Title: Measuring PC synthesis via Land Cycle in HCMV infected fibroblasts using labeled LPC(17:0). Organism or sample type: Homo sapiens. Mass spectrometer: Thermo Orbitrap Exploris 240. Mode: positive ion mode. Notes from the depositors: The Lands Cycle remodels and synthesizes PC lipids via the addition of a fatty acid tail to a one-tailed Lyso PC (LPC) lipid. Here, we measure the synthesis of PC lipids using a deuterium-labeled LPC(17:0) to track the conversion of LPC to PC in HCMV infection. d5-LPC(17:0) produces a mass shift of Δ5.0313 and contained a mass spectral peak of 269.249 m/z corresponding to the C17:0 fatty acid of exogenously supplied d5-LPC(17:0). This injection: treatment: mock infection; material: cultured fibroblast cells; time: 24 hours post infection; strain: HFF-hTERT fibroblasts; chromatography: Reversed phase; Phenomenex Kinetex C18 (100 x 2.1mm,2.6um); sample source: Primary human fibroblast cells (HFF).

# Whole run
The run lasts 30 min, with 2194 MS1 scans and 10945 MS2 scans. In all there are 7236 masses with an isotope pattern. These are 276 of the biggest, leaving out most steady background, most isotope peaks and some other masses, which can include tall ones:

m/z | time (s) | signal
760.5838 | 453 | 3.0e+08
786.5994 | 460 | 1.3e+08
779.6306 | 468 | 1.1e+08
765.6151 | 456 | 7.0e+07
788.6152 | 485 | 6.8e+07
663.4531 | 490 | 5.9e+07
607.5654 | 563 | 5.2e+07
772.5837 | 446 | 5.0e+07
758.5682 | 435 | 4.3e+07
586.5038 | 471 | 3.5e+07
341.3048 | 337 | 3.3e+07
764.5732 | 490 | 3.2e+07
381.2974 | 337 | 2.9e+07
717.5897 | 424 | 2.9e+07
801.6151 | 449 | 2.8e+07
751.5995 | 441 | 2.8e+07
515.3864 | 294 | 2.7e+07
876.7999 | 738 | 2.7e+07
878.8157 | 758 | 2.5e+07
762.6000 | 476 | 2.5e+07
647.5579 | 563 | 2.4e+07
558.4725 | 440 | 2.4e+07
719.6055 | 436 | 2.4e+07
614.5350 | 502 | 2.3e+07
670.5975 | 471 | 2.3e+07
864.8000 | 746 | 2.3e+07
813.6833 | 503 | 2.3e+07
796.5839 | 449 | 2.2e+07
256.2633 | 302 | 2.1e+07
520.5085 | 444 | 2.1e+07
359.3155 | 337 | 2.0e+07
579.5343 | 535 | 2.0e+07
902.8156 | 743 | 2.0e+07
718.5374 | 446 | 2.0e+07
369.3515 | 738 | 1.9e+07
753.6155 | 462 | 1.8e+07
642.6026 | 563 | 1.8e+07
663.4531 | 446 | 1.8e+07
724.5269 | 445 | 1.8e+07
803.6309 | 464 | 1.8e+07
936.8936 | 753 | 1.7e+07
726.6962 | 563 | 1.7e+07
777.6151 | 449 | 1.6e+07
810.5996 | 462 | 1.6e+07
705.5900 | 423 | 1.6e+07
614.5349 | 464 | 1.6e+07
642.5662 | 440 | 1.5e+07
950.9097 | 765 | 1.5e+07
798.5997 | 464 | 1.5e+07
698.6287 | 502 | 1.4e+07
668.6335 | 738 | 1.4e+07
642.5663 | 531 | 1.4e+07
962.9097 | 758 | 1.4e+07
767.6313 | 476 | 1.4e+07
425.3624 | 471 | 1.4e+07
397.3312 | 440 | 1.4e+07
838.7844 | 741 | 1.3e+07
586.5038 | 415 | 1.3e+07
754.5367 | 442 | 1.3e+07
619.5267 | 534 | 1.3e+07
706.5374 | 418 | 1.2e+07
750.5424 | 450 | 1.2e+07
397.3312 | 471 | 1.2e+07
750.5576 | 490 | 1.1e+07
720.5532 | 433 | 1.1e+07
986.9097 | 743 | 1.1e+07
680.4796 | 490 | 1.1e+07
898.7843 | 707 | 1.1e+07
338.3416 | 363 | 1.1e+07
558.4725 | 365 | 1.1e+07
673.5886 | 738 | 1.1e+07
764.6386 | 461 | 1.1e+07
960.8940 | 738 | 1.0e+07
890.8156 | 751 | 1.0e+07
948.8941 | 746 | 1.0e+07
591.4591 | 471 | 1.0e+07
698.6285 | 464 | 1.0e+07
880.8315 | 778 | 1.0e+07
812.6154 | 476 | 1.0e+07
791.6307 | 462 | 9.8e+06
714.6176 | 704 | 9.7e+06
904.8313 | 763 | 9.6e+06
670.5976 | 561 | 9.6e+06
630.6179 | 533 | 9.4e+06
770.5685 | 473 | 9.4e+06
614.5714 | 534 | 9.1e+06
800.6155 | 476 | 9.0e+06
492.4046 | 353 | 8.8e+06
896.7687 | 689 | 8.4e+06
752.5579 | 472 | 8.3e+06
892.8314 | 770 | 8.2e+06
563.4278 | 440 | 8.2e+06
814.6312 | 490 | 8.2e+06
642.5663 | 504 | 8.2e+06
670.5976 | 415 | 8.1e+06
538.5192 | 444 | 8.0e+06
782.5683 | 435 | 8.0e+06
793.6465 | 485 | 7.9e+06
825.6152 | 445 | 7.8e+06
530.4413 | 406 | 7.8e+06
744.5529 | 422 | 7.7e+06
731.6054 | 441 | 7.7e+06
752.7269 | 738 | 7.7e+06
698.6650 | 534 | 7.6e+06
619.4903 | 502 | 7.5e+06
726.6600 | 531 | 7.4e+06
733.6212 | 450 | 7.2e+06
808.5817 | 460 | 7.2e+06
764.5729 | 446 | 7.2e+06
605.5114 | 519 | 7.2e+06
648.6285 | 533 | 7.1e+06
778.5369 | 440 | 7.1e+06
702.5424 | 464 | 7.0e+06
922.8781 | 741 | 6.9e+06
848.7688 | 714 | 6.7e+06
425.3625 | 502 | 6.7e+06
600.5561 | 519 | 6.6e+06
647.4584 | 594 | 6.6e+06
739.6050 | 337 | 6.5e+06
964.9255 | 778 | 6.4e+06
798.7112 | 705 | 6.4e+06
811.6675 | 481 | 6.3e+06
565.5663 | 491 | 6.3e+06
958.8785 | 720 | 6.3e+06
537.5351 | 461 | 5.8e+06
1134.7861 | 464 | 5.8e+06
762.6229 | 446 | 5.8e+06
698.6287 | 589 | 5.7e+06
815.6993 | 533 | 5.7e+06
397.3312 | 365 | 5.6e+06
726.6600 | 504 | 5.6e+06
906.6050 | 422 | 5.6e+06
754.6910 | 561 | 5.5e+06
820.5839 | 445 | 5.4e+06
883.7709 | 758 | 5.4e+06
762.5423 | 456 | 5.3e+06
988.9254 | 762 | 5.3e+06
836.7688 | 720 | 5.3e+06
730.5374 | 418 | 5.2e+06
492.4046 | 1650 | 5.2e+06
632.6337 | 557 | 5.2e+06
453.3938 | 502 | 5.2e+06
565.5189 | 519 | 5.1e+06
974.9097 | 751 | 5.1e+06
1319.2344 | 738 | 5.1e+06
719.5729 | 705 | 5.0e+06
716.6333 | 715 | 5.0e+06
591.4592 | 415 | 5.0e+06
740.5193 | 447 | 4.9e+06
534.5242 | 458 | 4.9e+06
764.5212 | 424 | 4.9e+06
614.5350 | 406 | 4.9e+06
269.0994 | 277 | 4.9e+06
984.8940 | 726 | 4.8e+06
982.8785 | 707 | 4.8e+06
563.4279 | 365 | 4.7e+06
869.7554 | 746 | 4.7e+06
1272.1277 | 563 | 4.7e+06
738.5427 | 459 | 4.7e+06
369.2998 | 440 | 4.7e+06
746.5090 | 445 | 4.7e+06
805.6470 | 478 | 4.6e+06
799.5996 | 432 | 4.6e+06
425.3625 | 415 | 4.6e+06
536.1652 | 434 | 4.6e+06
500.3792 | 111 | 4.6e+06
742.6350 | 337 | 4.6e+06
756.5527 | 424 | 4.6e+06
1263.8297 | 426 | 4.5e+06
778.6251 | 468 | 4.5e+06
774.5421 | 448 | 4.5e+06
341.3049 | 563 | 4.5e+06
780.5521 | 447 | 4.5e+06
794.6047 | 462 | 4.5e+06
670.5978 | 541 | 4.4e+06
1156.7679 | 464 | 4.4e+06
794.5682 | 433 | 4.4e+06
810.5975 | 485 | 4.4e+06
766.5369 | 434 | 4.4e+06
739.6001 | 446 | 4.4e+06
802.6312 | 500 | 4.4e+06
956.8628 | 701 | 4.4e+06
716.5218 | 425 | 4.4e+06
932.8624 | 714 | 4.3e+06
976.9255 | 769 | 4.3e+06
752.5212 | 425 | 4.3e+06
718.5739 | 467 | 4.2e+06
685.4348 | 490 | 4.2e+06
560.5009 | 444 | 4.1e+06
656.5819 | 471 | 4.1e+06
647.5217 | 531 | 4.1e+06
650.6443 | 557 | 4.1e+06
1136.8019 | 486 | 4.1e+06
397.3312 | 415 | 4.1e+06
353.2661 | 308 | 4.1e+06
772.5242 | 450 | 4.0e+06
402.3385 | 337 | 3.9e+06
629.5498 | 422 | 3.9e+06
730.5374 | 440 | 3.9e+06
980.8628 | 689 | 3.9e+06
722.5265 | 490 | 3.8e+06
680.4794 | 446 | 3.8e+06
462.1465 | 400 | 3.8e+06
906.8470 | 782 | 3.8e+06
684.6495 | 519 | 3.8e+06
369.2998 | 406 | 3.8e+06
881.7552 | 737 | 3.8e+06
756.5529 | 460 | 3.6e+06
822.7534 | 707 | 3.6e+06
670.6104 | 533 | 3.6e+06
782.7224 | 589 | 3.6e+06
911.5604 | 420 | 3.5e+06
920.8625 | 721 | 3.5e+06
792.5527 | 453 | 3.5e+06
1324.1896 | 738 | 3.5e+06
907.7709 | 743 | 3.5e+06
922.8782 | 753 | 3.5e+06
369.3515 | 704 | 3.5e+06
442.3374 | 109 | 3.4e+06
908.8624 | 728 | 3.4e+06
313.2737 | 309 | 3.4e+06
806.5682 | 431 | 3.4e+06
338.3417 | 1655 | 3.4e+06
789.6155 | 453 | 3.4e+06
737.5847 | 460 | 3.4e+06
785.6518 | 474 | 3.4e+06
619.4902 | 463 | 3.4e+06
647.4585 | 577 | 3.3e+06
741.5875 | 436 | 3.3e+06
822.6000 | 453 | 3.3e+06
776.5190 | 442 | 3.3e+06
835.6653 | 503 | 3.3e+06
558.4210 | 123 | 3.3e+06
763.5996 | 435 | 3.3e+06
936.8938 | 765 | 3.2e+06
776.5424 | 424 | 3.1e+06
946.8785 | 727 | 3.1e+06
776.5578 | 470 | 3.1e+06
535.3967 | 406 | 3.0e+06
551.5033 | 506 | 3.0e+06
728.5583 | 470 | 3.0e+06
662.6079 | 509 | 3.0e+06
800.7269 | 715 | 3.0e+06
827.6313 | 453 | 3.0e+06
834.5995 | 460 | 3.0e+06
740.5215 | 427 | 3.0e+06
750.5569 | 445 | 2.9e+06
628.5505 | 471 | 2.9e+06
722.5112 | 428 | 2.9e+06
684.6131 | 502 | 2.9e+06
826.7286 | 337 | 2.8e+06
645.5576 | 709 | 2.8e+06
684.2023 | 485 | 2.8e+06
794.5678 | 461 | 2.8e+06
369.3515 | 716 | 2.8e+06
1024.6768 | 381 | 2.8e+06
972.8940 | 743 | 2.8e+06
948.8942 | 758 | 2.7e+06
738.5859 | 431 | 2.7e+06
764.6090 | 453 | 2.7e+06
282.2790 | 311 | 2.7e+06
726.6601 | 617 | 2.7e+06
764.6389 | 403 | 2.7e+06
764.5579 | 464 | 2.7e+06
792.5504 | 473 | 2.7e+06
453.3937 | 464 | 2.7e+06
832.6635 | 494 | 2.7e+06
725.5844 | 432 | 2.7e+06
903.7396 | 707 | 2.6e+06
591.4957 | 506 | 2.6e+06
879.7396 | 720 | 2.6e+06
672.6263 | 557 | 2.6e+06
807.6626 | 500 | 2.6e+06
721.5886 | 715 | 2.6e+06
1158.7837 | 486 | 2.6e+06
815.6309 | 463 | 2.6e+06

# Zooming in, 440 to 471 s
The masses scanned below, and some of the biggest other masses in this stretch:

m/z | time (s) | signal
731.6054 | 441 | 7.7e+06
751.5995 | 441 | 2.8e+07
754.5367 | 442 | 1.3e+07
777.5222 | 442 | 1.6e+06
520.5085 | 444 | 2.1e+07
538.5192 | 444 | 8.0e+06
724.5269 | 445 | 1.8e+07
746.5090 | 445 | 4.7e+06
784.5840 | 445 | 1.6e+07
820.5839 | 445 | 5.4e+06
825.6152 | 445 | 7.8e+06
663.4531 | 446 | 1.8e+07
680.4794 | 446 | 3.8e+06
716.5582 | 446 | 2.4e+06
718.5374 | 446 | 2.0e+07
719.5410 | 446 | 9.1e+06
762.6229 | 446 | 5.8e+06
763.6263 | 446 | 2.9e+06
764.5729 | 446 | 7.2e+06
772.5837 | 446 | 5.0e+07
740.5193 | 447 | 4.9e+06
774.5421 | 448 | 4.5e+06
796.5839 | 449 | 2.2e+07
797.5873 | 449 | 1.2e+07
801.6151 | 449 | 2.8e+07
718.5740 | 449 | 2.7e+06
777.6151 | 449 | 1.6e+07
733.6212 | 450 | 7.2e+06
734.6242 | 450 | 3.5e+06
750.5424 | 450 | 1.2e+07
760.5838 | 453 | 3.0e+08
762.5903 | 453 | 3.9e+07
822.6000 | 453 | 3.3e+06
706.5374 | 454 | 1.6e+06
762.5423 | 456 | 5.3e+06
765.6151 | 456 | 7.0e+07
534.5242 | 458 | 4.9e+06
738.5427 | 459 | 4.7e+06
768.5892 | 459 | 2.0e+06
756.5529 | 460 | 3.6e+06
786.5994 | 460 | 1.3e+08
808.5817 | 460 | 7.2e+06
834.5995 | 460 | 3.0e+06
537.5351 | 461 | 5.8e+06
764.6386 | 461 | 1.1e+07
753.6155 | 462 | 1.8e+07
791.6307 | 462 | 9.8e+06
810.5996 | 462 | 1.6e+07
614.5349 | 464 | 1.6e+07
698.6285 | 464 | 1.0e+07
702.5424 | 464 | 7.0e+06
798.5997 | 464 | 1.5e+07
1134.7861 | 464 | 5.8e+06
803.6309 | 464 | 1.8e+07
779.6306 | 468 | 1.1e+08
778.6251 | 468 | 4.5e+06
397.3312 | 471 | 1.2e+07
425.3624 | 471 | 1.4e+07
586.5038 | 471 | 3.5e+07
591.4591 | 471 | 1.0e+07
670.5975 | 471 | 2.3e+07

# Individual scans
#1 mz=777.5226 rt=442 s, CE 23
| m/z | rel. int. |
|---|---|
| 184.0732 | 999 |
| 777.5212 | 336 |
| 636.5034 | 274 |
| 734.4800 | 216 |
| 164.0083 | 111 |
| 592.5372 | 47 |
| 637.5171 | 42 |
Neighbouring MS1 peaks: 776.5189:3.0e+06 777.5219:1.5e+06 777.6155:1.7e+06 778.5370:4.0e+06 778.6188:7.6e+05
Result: Best ion formula, uncertain: C42H76NNaO8P+. What was isolated is the M+1 isotope of that ion. The spectrum may be mixed.

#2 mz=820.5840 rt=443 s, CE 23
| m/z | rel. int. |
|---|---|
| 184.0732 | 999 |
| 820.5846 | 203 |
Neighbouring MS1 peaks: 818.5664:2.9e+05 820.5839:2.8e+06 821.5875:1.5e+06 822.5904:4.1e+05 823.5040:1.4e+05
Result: C47H83NO8P+; most likely C47H82NO8P as [M+H]+. No structure assigned. Class: Glycerophospholipids.
Annotated peaks:
  184.0732 C5H15NO4P+
  820.5846 C47H83NO8P+ (precursor)

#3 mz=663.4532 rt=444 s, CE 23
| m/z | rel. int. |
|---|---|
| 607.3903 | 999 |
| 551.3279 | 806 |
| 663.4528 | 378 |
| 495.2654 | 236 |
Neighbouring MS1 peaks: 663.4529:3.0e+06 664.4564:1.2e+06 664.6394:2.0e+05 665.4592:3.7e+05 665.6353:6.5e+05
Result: [M+H]+ of C42H63O4P, probably Tris(2,4-di-tert-butylphenyl)phosphate, CC(C)(C)c1ccc(OP(=O)(Oc2ccc(C(C)(C)C)cc2C(C)(C)C)Oc2ccc(C(C)(C)C)cc2C(C)(C)C)c(C(C)(C)C)c1. Class: Organic phosphoric acids and derivatives.
Candidates for C42H63O4P [M+H]+, with the chance of each:
  0.78 Tris(2,4-di-tert-butylphenyl)phosphate, CC(C)(C)c1ccc(OP(=O)(Oc2ccc(C(C)(C)C)cc2C(C)(C)C)Oc2ccc(C(C)(C)C)cc2C(C)(C)C)c(C(C)(C)C)c1
  0.22 something else
Annotated peaks:
  495.2654 C30H40O4P+
  551.3279 C34H48O4P+
  607.3903 C38H56O4P+
  663.4528 C42H64O4P+ (precursor)

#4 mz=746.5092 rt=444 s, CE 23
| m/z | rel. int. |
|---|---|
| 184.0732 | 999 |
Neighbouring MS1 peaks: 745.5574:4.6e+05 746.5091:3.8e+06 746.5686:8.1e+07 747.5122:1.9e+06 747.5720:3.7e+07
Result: Best ion formula, uncertain: C41H74NNaO7P+. Class: Glycerophospholipids. The spectrum may be mixed.

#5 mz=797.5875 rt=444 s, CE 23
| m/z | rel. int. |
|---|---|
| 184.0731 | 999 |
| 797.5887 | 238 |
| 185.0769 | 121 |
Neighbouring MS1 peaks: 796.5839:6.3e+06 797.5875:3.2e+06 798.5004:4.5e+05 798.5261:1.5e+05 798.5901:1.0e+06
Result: Best ion formula, uncertain: C45H83NO8P+.

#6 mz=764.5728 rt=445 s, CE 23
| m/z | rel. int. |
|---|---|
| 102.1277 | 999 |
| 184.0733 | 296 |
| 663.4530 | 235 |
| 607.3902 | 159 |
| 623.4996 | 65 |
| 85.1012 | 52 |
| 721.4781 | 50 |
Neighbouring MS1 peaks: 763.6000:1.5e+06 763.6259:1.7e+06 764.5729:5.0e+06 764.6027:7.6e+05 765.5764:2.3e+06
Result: Not annotated.

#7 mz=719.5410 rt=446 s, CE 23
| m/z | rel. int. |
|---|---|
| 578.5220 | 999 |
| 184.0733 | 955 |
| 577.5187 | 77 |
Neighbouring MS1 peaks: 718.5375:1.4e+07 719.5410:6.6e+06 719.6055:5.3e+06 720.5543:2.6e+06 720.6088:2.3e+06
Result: The ion is C39H77NO8P+. What was isolated is the M+1 isotope of that ion.

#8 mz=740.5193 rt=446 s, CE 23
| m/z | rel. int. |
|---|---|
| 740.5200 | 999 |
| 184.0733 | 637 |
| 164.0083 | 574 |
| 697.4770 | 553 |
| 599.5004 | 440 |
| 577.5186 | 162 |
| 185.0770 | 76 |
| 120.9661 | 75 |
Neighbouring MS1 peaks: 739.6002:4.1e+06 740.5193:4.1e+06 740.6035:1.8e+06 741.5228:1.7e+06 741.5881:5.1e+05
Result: Best ion formula, uncertain: C39H76NNaO8P+. Class: Glycerophospholipids.
Annotated peaks:
  164.0083 C2H8NNaO4P+
  577.5186 C37H69O4+
  599.5004 C37H68NaO4+
  697.4770 C37H71NaO8P+
  740.5200 C39H76NNaO8P+ (precursor)

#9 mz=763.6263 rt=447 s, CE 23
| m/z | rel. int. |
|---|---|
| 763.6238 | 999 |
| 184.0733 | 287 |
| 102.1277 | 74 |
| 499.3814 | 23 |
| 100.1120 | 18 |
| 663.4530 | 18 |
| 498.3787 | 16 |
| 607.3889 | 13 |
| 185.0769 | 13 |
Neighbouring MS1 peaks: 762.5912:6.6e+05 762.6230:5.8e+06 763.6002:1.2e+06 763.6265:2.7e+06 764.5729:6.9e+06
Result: Unassigned.

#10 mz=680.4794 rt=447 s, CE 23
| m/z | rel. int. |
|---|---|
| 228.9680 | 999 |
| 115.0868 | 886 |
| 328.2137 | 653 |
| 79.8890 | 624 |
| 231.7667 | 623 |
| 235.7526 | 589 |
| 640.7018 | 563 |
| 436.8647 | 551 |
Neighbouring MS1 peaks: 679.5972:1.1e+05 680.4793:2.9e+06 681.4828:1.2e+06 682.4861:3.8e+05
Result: The ion is C42H67NO4P+. Another ion of the same compound would help confirm this.

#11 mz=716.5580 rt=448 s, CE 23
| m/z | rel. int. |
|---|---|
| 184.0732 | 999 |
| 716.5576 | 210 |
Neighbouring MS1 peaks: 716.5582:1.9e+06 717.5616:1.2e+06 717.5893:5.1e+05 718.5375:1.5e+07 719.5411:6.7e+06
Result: Probably PC O-32:2, C40H78NO7P, as [M+H]+.
Annotated peaks:
  184.0732 C5H15NO4P+
  716.5576 C40H79NO7P+ (precursor)

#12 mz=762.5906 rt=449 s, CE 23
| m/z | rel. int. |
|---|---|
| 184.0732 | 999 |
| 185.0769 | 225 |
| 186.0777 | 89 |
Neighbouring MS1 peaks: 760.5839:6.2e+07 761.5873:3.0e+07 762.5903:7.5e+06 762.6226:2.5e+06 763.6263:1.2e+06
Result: Probably PC 34:1, C42H82NO8P, as [M+H]+. What was isolated is the M+2 isotope of that ion.

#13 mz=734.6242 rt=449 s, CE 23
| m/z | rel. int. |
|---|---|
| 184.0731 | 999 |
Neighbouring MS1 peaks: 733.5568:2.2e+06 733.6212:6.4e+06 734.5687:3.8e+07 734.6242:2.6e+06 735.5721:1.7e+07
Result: [M+H]+ of SM 36:0;O2, C41H85N2O6P. What was isolated is the M+1 isotope of that ion. The spectrum may be mixed.

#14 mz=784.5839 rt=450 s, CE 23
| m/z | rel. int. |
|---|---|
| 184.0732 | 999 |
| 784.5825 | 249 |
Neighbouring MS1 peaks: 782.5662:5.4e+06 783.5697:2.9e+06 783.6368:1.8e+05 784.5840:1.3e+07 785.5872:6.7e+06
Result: C44H83NO8P+; most likely C44H82NO8P as [M+H]+. No structure assigned. Class: Glycerophospholipids.
Annotated peaks:
  184.0732 C5H15NO4P+
  784.5825 C44H83NO8P+ (precursor)

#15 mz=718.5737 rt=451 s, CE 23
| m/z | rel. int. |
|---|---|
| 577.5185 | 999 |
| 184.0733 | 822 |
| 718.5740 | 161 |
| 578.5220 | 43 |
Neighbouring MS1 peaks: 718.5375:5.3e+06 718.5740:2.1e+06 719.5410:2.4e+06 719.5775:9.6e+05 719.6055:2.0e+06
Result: C40H81NO7P+; most likely C40H80NO7P as [M+H]+. No structure assigned. Class: Glycerophospholipids.
Annotated peaks:
  184.0733 C5H15NO4P+
  577.5185 C37H69O4+
  718.5740 C40H81NO7P+ (precursor)

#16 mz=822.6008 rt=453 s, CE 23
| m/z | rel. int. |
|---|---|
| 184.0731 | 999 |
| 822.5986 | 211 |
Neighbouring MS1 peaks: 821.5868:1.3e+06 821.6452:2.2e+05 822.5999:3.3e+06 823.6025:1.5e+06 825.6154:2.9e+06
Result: The ion is C47H85NO8P+. Class: Glycerophospholipids.
Annotated peaks:
  184.0731 C5H15NO4P+
  822.5986 C47H85NO8P+ (precursor)

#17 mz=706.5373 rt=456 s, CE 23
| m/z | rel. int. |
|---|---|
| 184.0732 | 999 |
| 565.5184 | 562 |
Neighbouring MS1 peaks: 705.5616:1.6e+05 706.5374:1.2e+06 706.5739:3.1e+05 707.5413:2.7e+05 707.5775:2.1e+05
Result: The ion is C38H77NO8P+. Class: Glycerophospholipids.
Annotated peaks:
  184.0732 C5H15NO4P+
  565.5184 C36H69O4+

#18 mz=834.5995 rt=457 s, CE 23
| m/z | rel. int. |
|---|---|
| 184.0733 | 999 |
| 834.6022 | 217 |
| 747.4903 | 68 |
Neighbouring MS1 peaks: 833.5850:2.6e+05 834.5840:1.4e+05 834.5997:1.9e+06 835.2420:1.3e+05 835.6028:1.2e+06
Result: Fragments are those of a phosphatidylcholine. Mass fits PC 40:6, C48H84NO8P, as [M+H]+. Only the total of carbons and double bonds is known.
Annotated peaks:
  184.0733 C5H15NO4P+
  834.6022 C48H85NO8P+ (precursor)

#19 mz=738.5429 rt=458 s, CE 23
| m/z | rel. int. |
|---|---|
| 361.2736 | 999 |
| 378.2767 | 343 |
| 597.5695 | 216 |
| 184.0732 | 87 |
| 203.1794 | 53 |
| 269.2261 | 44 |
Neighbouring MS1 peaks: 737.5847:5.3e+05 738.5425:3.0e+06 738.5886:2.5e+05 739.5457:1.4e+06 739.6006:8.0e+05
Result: The ion is C42H77NO7P+. Class: Glycerophospholipids.
Annotated peaks:
  184.0732 C5H15NO4P+
  203.1794 C15H23+
  269.2261 C20H29+
  361.2736 C23H37O3+
  378.2767 C19H41NO4P+

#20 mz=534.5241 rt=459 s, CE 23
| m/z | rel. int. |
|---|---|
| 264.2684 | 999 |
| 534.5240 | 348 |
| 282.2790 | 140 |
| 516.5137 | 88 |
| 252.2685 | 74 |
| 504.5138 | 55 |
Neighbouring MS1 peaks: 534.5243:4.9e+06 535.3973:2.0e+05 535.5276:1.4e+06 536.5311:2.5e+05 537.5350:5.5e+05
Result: Level 3: Cer 18:1;O2/17:0 | C35H69NO3 | [M+H-H2O]+.
Annotated peaks:
  252.2685 C17H34N+
  264.2684 C18H34N+
  282.2790 C18H36NO+
  504.5138 C34H66NO+
  516.5137 C35H66NO+
  534.5240 C35H68NO2+ (precursor)

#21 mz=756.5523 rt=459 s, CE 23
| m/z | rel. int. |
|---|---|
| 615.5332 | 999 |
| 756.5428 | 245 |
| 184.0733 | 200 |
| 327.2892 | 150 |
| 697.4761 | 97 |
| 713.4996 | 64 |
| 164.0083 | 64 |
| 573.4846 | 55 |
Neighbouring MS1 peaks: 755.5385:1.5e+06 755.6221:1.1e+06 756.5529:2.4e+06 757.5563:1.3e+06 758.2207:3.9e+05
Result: The ion is C42H79NO8P+. Class: Glycerophospholipids.
Annotated peaks:
  184.0733 C5H15NO4P+
  327.2892 C20H39O3+
  615.5332 C40H71O4+

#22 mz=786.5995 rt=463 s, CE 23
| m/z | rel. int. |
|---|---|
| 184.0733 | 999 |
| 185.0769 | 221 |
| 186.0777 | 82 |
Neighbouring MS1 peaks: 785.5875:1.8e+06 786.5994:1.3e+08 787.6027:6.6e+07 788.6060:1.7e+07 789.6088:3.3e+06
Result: Lipid: PC 36:2 (C44H84NO8P, [M+H]+). Only the total of carbons and double bonds is known.
Annotated peaks:
  184.0733 C5H15NO4P+

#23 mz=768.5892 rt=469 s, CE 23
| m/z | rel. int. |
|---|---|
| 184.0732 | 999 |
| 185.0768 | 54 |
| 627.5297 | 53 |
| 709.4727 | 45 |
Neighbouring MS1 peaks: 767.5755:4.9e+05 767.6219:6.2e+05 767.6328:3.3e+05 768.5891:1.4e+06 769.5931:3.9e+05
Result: [M+H]+ of PC O-36:4, C44H82NO7P (rule-based lipid annotation).
Annotated peaks:
  184.0732 C5H15NO4P+

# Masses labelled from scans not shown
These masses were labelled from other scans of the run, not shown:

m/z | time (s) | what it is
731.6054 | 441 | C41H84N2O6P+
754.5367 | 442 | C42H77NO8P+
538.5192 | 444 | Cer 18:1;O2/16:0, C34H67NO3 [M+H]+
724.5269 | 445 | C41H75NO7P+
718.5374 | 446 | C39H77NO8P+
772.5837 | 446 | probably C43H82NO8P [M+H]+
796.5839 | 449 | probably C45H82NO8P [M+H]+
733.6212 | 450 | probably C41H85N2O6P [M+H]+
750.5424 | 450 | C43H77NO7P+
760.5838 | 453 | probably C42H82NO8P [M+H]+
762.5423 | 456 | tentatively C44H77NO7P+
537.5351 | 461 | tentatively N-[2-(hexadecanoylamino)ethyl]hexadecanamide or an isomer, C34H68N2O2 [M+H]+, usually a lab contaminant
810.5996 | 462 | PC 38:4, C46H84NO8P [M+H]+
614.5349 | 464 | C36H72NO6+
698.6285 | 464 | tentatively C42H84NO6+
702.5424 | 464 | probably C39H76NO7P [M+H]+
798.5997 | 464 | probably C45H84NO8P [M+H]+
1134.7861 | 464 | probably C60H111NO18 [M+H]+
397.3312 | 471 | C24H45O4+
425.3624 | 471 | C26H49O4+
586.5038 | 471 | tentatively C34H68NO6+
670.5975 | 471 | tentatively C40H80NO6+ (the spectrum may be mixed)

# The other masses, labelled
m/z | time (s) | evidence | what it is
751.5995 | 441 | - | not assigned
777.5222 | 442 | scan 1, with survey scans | probably an isotope peak of 776.5190
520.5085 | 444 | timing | probably [M+H-H2O]+ of the molecule that gives 538.5192 (Cer 18:1;O2/16:0)
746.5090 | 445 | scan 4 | tentatively C41H74NNaO7P+ (the spectrum may be mixed)
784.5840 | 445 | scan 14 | probably C44H82NO8P [M+H]+
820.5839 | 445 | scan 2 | probably C47H82NO8P [M+H]+
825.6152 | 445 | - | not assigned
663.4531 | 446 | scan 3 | likely Tris(2,4-di-tert-butylphenyl)phosphate, C42H63O4P [M+H]+, usually a lab contaminant
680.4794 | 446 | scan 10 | probably C42H67NO4P+
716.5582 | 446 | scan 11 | likely PC O-32:2, C40H78NO7P [M+H]+
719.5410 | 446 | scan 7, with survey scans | probably an isotope peak of 718.5374
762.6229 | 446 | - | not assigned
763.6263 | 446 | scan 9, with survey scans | probably an isotope peak of 762.6229
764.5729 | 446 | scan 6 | not assigned
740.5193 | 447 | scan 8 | tentatively C39H76NNaO8P+
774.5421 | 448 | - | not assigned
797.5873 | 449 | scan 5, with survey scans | probably an isotope peak of 796.5839
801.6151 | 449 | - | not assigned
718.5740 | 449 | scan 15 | probably C40H80NO7P [M+H]+
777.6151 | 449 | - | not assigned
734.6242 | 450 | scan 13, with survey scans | probably an isotope peak of 733.6212
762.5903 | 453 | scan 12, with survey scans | probably an isotope peak of 760.5838
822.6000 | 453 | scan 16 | C47H85NO8P+
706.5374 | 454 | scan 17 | C38H77NO8P+
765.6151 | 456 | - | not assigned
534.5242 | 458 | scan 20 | Cer 18:1;O2/17:0, C35H69NO3 [M+H-H2O]+
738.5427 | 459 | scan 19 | C42H77NO7P+
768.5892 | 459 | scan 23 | PC O-36:4, C44H82NO7P [M+H]+
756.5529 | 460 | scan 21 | C42H79NO8P+
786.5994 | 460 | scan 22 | PC 36:2, C44H84NO8P [M+H]+
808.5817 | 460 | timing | probably [M+Na]+ of the molecule that gives 786.5994 (PC 36:2)
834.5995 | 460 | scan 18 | PC 40:6, C48H84NO8P [M+H]+
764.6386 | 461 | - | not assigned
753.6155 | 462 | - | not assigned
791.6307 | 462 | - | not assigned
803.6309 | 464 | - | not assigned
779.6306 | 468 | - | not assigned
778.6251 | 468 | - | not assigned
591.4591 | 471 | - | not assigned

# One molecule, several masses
- At 444 s, 2 masses probably come from one molecule, Cer 18:1;O2/16:0 (C34H67NO3): 538.5192 [M+H]+ and 520.5085 [M+H-H2O]+.
- At 460 s, 2 masses probably come from one molecule, PC 36:2 (C44H84NO8P): 786.5994 [M+H]+ and 808.5817 [M+Na]+.